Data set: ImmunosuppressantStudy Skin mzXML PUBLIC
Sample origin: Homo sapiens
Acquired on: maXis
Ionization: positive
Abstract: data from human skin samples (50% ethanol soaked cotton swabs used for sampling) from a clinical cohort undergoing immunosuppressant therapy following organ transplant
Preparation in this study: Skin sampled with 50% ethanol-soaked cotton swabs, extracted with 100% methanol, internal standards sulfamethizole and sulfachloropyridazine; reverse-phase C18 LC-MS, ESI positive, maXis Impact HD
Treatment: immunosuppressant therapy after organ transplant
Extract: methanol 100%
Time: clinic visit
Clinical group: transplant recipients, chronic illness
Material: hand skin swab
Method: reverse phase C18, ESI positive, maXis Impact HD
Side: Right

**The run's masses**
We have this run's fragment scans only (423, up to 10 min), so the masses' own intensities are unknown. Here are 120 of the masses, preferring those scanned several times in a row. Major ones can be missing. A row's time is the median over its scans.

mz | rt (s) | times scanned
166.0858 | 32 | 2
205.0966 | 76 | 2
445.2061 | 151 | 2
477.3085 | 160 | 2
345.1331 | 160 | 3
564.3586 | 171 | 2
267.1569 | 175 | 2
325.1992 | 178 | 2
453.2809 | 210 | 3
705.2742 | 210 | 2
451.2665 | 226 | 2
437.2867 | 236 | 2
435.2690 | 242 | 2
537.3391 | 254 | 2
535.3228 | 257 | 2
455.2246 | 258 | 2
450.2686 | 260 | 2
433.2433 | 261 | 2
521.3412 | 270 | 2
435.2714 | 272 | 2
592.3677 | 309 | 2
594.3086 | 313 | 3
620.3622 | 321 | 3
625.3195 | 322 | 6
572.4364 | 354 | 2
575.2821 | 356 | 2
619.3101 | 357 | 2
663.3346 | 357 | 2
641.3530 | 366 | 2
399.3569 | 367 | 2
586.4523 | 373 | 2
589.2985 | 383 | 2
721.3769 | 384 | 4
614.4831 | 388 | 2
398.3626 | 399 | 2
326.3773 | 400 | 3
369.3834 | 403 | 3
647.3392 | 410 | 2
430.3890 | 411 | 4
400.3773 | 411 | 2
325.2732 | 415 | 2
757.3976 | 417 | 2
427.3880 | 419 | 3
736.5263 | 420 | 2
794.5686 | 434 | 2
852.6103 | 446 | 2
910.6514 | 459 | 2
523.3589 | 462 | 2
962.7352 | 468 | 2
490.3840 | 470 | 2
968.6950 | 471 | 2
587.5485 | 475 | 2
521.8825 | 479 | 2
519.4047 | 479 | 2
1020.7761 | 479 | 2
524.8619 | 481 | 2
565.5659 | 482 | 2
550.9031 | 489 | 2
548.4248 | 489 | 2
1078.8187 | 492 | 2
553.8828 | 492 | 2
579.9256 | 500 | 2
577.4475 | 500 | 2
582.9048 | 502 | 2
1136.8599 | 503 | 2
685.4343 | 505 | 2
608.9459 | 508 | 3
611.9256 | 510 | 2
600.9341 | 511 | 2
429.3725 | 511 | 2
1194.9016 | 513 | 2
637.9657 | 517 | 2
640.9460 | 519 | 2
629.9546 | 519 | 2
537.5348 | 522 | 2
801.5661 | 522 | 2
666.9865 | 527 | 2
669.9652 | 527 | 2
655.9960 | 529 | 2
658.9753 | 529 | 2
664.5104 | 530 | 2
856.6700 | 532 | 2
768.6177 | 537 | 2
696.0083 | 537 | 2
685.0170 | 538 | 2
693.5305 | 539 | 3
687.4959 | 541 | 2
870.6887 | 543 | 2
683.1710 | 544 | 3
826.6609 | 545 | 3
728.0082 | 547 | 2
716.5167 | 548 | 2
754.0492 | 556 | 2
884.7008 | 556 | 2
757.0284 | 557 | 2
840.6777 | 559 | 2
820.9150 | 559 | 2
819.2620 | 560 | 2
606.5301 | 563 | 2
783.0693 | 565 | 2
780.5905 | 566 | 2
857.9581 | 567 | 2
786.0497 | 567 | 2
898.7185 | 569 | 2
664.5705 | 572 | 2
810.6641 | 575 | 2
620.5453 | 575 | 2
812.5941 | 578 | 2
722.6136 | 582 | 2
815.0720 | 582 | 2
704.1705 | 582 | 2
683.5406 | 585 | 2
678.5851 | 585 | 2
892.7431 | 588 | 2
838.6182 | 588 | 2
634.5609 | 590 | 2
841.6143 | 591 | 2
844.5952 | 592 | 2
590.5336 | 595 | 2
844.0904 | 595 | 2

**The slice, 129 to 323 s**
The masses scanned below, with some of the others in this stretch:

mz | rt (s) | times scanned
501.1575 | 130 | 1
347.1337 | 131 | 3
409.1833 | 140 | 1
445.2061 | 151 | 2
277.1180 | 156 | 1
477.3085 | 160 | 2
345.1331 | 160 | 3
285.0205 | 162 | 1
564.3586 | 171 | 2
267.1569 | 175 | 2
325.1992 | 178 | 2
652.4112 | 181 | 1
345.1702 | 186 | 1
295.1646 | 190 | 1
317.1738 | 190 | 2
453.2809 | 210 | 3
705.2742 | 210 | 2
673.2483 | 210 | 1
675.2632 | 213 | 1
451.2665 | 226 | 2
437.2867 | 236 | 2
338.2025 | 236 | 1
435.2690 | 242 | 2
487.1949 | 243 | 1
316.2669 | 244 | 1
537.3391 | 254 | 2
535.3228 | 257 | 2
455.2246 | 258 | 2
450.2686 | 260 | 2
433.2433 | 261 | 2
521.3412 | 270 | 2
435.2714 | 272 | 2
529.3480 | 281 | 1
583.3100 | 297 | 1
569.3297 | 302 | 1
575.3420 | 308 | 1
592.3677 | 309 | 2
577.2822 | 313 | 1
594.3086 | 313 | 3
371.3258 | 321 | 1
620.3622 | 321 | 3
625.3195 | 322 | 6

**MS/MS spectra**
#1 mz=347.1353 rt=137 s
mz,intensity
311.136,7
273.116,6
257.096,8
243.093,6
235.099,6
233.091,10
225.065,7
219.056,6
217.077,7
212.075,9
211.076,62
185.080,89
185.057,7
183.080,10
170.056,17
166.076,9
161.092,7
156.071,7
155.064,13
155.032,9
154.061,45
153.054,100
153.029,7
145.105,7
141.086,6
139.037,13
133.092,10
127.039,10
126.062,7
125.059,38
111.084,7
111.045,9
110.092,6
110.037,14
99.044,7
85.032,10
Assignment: C15H23O9+; most likely C15H22O9 as [M+H]+. No structure assigned.
Peak formulas, by exact mass:
- 211.076: C14H11O2+
- 185.080: C9H13O4+
- 183.080: C13H11O+
- 170.056: C8H10O4+•
- 153.054: C8H9O3+
- 127.039: C6H7O3+
- 111.045: C6H7O2+
- 110.037: C6H6O2+•
- 99.044: C5H7O2+

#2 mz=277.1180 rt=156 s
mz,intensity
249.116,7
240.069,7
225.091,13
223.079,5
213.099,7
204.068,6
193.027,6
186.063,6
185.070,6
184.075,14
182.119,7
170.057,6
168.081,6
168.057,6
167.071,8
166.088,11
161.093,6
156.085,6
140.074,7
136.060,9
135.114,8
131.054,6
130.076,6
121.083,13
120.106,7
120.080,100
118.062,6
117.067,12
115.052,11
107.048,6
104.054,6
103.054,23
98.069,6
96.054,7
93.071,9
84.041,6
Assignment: Best ion formula, uncertain: C14H17N2O4+.
Peak formulas, by exact mass:
- 185.070: C11H9N2O+ (C3H8O3 lost)
- 184.075: C12H10NO+ (C2H7NO3 lost)
- 168.081: C12H10N+
- 167.071: C9H11O3+
- 161.093: C6H13N2O3+
- 136.060: C4H10NO4+
- 120.080: C8H10N+
- 117.067: C4H9N2O2+
- 103.054: C8H7+
Chance of each structure for C14H18N2O5 [M+H-H2O]+:
- Glutamylphenylalanine, NC(CCC(=O)NC(Cc1ccccc1)C(=O)O)C(=O)O 26%
- something else 74%

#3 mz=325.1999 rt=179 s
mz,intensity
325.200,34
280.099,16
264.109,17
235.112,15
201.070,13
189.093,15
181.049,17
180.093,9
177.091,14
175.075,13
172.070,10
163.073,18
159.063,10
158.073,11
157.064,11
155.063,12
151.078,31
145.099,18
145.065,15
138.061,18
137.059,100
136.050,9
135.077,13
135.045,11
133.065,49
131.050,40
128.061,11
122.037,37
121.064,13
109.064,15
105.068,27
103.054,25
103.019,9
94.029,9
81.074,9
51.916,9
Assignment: Best ion formula, uncertain: C18H29O5+.
Peak formulas, by exact mass:
- 325.200: C18H29O5+ (precursor)
- 181.049: C9H9O4+
- 177.091: C11H13O2+
- 175.075: C11H11O2+
- 158.073: C11H10O+•
- 157.064: C11H9O+
- 145.065: C10H9O+
- 137.059: C8H9O2+
- 135.045: C8H7O2+
- 133.065: C9H9O+
- 122.037: C7H6O2+•
- 121.064: C8H9O+
- 103.054: C8H7+
Chance of each structure for C18H28O5 [M+H]+:
- COc1cc(CCC(O)CC2(O)CCCCC2CO)ccc1O 21%
- CCCCCCOCCC(=O)C(O)Cc1ccc(O)c(OC)c1 8%
- CCCCC(O)C(CC(=O)CCc1ccc(O)c(OC)c1)OC 5%
- something else 66%

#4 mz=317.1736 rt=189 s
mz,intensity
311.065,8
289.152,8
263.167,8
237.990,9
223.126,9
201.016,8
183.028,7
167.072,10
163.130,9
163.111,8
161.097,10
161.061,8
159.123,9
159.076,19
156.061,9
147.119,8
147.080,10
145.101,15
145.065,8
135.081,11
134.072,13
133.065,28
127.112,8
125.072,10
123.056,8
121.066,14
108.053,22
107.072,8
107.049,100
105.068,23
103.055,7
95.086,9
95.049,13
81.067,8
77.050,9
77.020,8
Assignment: C19H25O4+; most likely C19H24O4 as [M+H]+. No structure assigned.
Peak formulas, by exact mass:
- 163.111: C11H15O+
- 161.097: C11H13O+
- 147.080: C10H11O+
- 145.101: C11H13+
- 145.065: C10H9O+
- 135.081: C9H11O+
- 134.072: C9H10O+•
- 133.065: C9H9O+
- 127.112: C8H15O+
- 107.049: C7H7O+
- 103.055: C8H7+
- 95.086: C7H11+
- 95.049: C6H7O+

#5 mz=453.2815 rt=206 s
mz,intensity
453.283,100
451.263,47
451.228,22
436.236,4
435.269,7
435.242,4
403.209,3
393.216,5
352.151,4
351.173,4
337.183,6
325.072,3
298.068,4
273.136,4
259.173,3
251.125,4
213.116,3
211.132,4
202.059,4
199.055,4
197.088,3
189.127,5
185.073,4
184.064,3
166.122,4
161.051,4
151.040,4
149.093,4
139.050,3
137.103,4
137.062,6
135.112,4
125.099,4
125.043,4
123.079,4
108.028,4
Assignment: By mass alone: 139.050 C6H7N2O2+, 135.112 C5H15N2O2+. Formula: undetermined. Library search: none.

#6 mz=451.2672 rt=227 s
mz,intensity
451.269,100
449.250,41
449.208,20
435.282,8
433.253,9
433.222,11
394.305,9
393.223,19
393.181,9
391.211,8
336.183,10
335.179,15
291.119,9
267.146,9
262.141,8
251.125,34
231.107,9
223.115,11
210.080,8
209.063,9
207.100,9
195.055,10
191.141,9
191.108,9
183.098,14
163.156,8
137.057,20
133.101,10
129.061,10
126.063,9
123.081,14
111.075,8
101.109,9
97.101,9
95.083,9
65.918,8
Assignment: By mass alone: 163.156 C6H19N4O+, 133.101 C10H13+, 123.081 C8H11O+, 97.101 C7H13+. Formula: undetermined. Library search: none.

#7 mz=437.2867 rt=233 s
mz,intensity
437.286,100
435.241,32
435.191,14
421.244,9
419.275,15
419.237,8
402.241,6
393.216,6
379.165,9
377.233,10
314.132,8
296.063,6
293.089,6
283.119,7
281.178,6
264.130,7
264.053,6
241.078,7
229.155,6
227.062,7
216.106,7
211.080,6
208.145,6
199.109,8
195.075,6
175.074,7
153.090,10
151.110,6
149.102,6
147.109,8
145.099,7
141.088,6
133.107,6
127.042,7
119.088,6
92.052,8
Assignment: Mass differences fit H2O to 419.275. Formula: undetermined. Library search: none.

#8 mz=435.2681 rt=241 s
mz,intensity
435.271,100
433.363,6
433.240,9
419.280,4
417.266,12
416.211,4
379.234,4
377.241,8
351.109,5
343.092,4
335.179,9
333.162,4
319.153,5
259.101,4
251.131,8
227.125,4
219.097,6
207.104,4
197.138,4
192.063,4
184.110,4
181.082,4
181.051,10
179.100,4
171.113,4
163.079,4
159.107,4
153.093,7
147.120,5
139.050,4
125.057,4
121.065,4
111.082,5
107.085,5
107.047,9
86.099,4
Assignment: By mass alone: 139.050 C6H7N2O2+, 107.085 C8H11+. Formula: undetermined. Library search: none.

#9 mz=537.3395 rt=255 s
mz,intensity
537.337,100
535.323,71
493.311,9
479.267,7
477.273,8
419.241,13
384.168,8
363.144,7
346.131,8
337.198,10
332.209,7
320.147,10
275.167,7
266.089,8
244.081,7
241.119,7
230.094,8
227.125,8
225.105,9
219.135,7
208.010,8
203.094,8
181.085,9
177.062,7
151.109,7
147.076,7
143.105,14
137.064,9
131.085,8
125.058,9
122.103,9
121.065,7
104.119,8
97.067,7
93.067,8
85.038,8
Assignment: By mass alone: 147.076 C5H11N2O3+, 104.119 C4H14N3+. Formula: undetermined. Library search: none.

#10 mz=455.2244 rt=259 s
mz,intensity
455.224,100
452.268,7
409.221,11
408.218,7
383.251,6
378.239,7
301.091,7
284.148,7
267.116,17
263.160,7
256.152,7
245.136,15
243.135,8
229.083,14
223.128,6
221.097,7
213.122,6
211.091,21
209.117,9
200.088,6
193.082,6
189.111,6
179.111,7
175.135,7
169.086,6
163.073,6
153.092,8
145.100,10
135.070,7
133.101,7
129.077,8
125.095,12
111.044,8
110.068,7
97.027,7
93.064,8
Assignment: Best ion formula, uncertain: C21H36NaO9+. A better scan would help confirm this.
Peak formulas, by exact mass:
- 455.224: C21H36NaO9+ (precursor)
- 409.221: C20H34NaO7+ (CH2O2 lost)
- 263.160: C14H24NaO3+
- 245.136: C10H22NaO5+
- 243.135: C14H20NaO2+
- 221.097: C16H13O+
- 209.117: C12H17O3+
- 193.082: C9H14NaO3+
- 189.111: C9H17O4+
- 169.086: C9H13O3+
- 163.073: C8H12NaO2+
- 145.100: C11H13+
- 133.101: C10H13+
- 125.095: C8H13O+
- 111.044: C6H7O2+

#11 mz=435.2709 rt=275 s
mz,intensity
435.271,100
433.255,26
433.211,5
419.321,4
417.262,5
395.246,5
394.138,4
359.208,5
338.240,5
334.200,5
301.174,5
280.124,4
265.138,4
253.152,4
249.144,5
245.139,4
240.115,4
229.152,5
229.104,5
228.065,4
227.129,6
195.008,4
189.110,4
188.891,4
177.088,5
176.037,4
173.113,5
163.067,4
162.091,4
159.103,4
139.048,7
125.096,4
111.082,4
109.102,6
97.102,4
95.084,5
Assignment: Mass differences fit H2O to 417.262. By mass alone: 109.102 C8H13+, 97.102 C7H13+. Formula: undetermined. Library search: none.

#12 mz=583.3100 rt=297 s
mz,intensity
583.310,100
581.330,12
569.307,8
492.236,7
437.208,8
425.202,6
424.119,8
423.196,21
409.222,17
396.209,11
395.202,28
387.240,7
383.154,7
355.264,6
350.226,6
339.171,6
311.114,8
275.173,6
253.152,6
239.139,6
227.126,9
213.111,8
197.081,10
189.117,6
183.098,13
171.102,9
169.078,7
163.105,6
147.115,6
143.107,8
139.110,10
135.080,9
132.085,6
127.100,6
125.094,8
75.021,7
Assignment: Best ion formula, uncertain: C28H48NaO11+.
Peak formulas, by exact mass:
- 583.310: C28H48NaO11+ (precursor)
- 423.196: C20H32NaO8+
- 395.202: C19H32NaO7+
- 387.240: C20H35O7+
- 311.114: C15H19O7+
- 239.139: C15H20NaO+
- 227.126: C10H20NaO4+
- 213.111: C11H17O4+
- 197.081: C10H13O4+
- 183.098: C8H16NaO3+
- 171.102: C9H15O3+
- 143.107: C8H15O2+
- 139.110: C7H16NaO+
- 135.080: C9H11O+
- 125.094: C6H14NaO+

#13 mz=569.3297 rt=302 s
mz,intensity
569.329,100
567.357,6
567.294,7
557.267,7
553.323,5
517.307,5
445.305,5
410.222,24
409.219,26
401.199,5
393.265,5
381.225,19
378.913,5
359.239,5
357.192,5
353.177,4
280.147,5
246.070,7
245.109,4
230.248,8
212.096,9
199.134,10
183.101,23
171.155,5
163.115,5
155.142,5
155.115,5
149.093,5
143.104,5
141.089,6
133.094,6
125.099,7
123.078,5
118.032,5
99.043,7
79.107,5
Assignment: C28H50NaO10+; most likely C28H50O10 as [M+Na]+. No structure assigned. Another ion of the same compound would help confirm this.
Peak formulas, by exact mass:
- 569.329: C28H50NaO10+ (precursor)
- 409.219: C20H34NaO7+
- 393.265: C23H37O5+
- 359.239: C17H36NaO6+
- 357.192: C18H29O7+
- 280.147: C19H20O2+•
- 199.134: C11H19O3+
- 183.101: C10H15O3+
- 149.093: C8H14NaO+
- 141.089: C6H14NaO2+
- 123.078: C6H12NaO+
- 99.043: C5H7O2+

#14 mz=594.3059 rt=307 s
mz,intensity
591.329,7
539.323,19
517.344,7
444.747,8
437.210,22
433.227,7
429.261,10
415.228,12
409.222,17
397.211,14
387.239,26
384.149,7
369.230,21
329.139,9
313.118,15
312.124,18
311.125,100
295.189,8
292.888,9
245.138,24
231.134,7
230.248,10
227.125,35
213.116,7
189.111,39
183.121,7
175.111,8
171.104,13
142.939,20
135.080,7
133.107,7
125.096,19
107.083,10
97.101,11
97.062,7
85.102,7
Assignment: By mass alone: 97.101 C7H13+, 85.102 C6H13+. Candidate ion formulas, none certain: C29H49NNaO8S+, score 0.13. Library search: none.

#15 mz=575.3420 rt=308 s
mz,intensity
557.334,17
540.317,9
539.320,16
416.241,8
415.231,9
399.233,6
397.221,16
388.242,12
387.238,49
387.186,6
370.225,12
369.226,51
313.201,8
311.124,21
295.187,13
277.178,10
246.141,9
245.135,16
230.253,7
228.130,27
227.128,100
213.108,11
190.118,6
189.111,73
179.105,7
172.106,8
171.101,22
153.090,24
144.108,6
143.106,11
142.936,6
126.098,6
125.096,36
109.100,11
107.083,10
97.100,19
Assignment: Best ion formula, uncertain: C29H51O11+.
Peak formulas, by exact mass:
- 557.334: C29H49O10+ (H2O lost)
- 539.320: C29H47O9+ (2 H2O lost)
- 415.231: C21H35O8+
- 397.221: C21H33O7+
- 387.238: C20H35O7+
- 387.186: C15H31O11+
- 369.226: C20H33O6+
- 313.201: C17H29O5+
- 277.178: C17H25O3+
- 227.128: C12H19O4+
- 189.111: C9H17O4+
- 171.101: C9H15O3+
- 143.106: C8H15O2+
- 125.096: C8H13O+
- 109.100: C8H13+

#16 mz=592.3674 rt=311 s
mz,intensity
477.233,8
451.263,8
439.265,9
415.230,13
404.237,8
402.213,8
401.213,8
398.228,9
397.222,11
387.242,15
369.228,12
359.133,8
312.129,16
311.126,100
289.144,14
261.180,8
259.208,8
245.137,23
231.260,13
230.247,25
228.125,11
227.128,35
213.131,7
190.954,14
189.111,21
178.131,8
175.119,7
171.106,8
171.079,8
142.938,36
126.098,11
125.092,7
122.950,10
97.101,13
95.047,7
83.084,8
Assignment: The ion is C29H54NO11+. A better scan would help confirm this.

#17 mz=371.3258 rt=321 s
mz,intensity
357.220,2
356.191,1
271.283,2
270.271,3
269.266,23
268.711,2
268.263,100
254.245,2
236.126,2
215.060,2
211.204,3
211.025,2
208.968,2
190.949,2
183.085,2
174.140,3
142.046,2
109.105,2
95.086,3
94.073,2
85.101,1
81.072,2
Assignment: The ion is C21H43N2O3+. A better scan would help confirm this.
Peak formulas, by exact mass:
- 268.263: C17H34NO+

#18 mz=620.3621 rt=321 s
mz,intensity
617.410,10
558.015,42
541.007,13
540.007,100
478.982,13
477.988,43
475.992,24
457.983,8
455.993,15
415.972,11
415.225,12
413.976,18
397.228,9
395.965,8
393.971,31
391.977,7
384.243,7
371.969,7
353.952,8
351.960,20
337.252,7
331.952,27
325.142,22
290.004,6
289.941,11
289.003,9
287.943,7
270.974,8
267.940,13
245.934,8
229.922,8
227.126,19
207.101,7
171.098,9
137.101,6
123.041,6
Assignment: The ion is C30H54NO12+. A better scan would help confirm this. Some main peaks are unassigned, so the spectrum may be mixed.

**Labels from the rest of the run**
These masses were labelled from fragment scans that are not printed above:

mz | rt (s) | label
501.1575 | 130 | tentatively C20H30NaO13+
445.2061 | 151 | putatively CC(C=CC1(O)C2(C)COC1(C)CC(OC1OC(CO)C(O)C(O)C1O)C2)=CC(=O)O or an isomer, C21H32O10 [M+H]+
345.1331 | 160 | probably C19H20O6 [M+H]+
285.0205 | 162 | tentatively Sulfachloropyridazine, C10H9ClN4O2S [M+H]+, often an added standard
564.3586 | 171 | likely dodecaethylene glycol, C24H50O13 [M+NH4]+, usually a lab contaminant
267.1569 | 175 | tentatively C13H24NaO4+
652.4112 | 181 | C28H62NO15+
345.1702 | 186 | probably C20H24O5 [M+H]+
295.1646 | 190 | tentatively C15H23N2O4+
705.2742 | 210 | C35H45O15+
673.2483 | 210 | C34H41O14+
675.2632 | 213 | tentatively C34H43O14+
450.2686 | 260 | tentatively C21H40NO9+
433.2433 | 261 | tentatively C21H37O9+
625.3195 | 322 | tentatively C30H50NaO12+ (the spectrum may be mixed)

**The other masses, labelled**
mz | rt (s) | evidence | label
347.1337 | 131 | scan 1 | probably C15H22O9 [M+H]+
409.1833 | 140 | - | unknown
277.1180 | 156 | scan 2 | tentatively C14H17N2O4+
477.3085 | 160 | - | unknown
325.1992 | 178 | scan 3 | tentatively C18H29O5+
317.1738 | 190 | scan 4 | probably C19H24O4 [M+H]+
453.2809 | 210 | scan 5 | unknown
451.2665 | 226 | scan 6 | unknown
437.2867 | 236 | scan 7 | unknown
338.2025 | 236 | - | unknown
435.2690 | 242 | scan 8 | unknown
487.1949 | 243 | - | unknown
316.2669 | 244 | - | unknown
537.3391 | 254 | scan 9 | unknown
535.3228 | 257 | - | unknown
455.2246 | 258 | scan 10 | tentatively C21H36NaO9+
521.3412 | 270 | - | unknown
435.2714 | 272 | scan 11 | unknown
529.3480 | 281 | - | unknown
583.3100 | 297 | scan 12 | tentatively C28H48NaO11+
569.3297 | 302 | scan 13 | probably C28H50O10 [M+Na]+
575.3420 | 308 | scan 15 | tentatively C29H51O11+
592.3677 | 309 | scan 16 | probably C29H54NO11+
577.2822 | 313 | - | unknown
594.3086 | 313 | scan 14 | unknown
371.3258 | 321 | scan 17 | probably C21H43N2O3+
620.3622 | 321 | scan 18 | probably C30H54NO12+ (the spectrum may be mixed)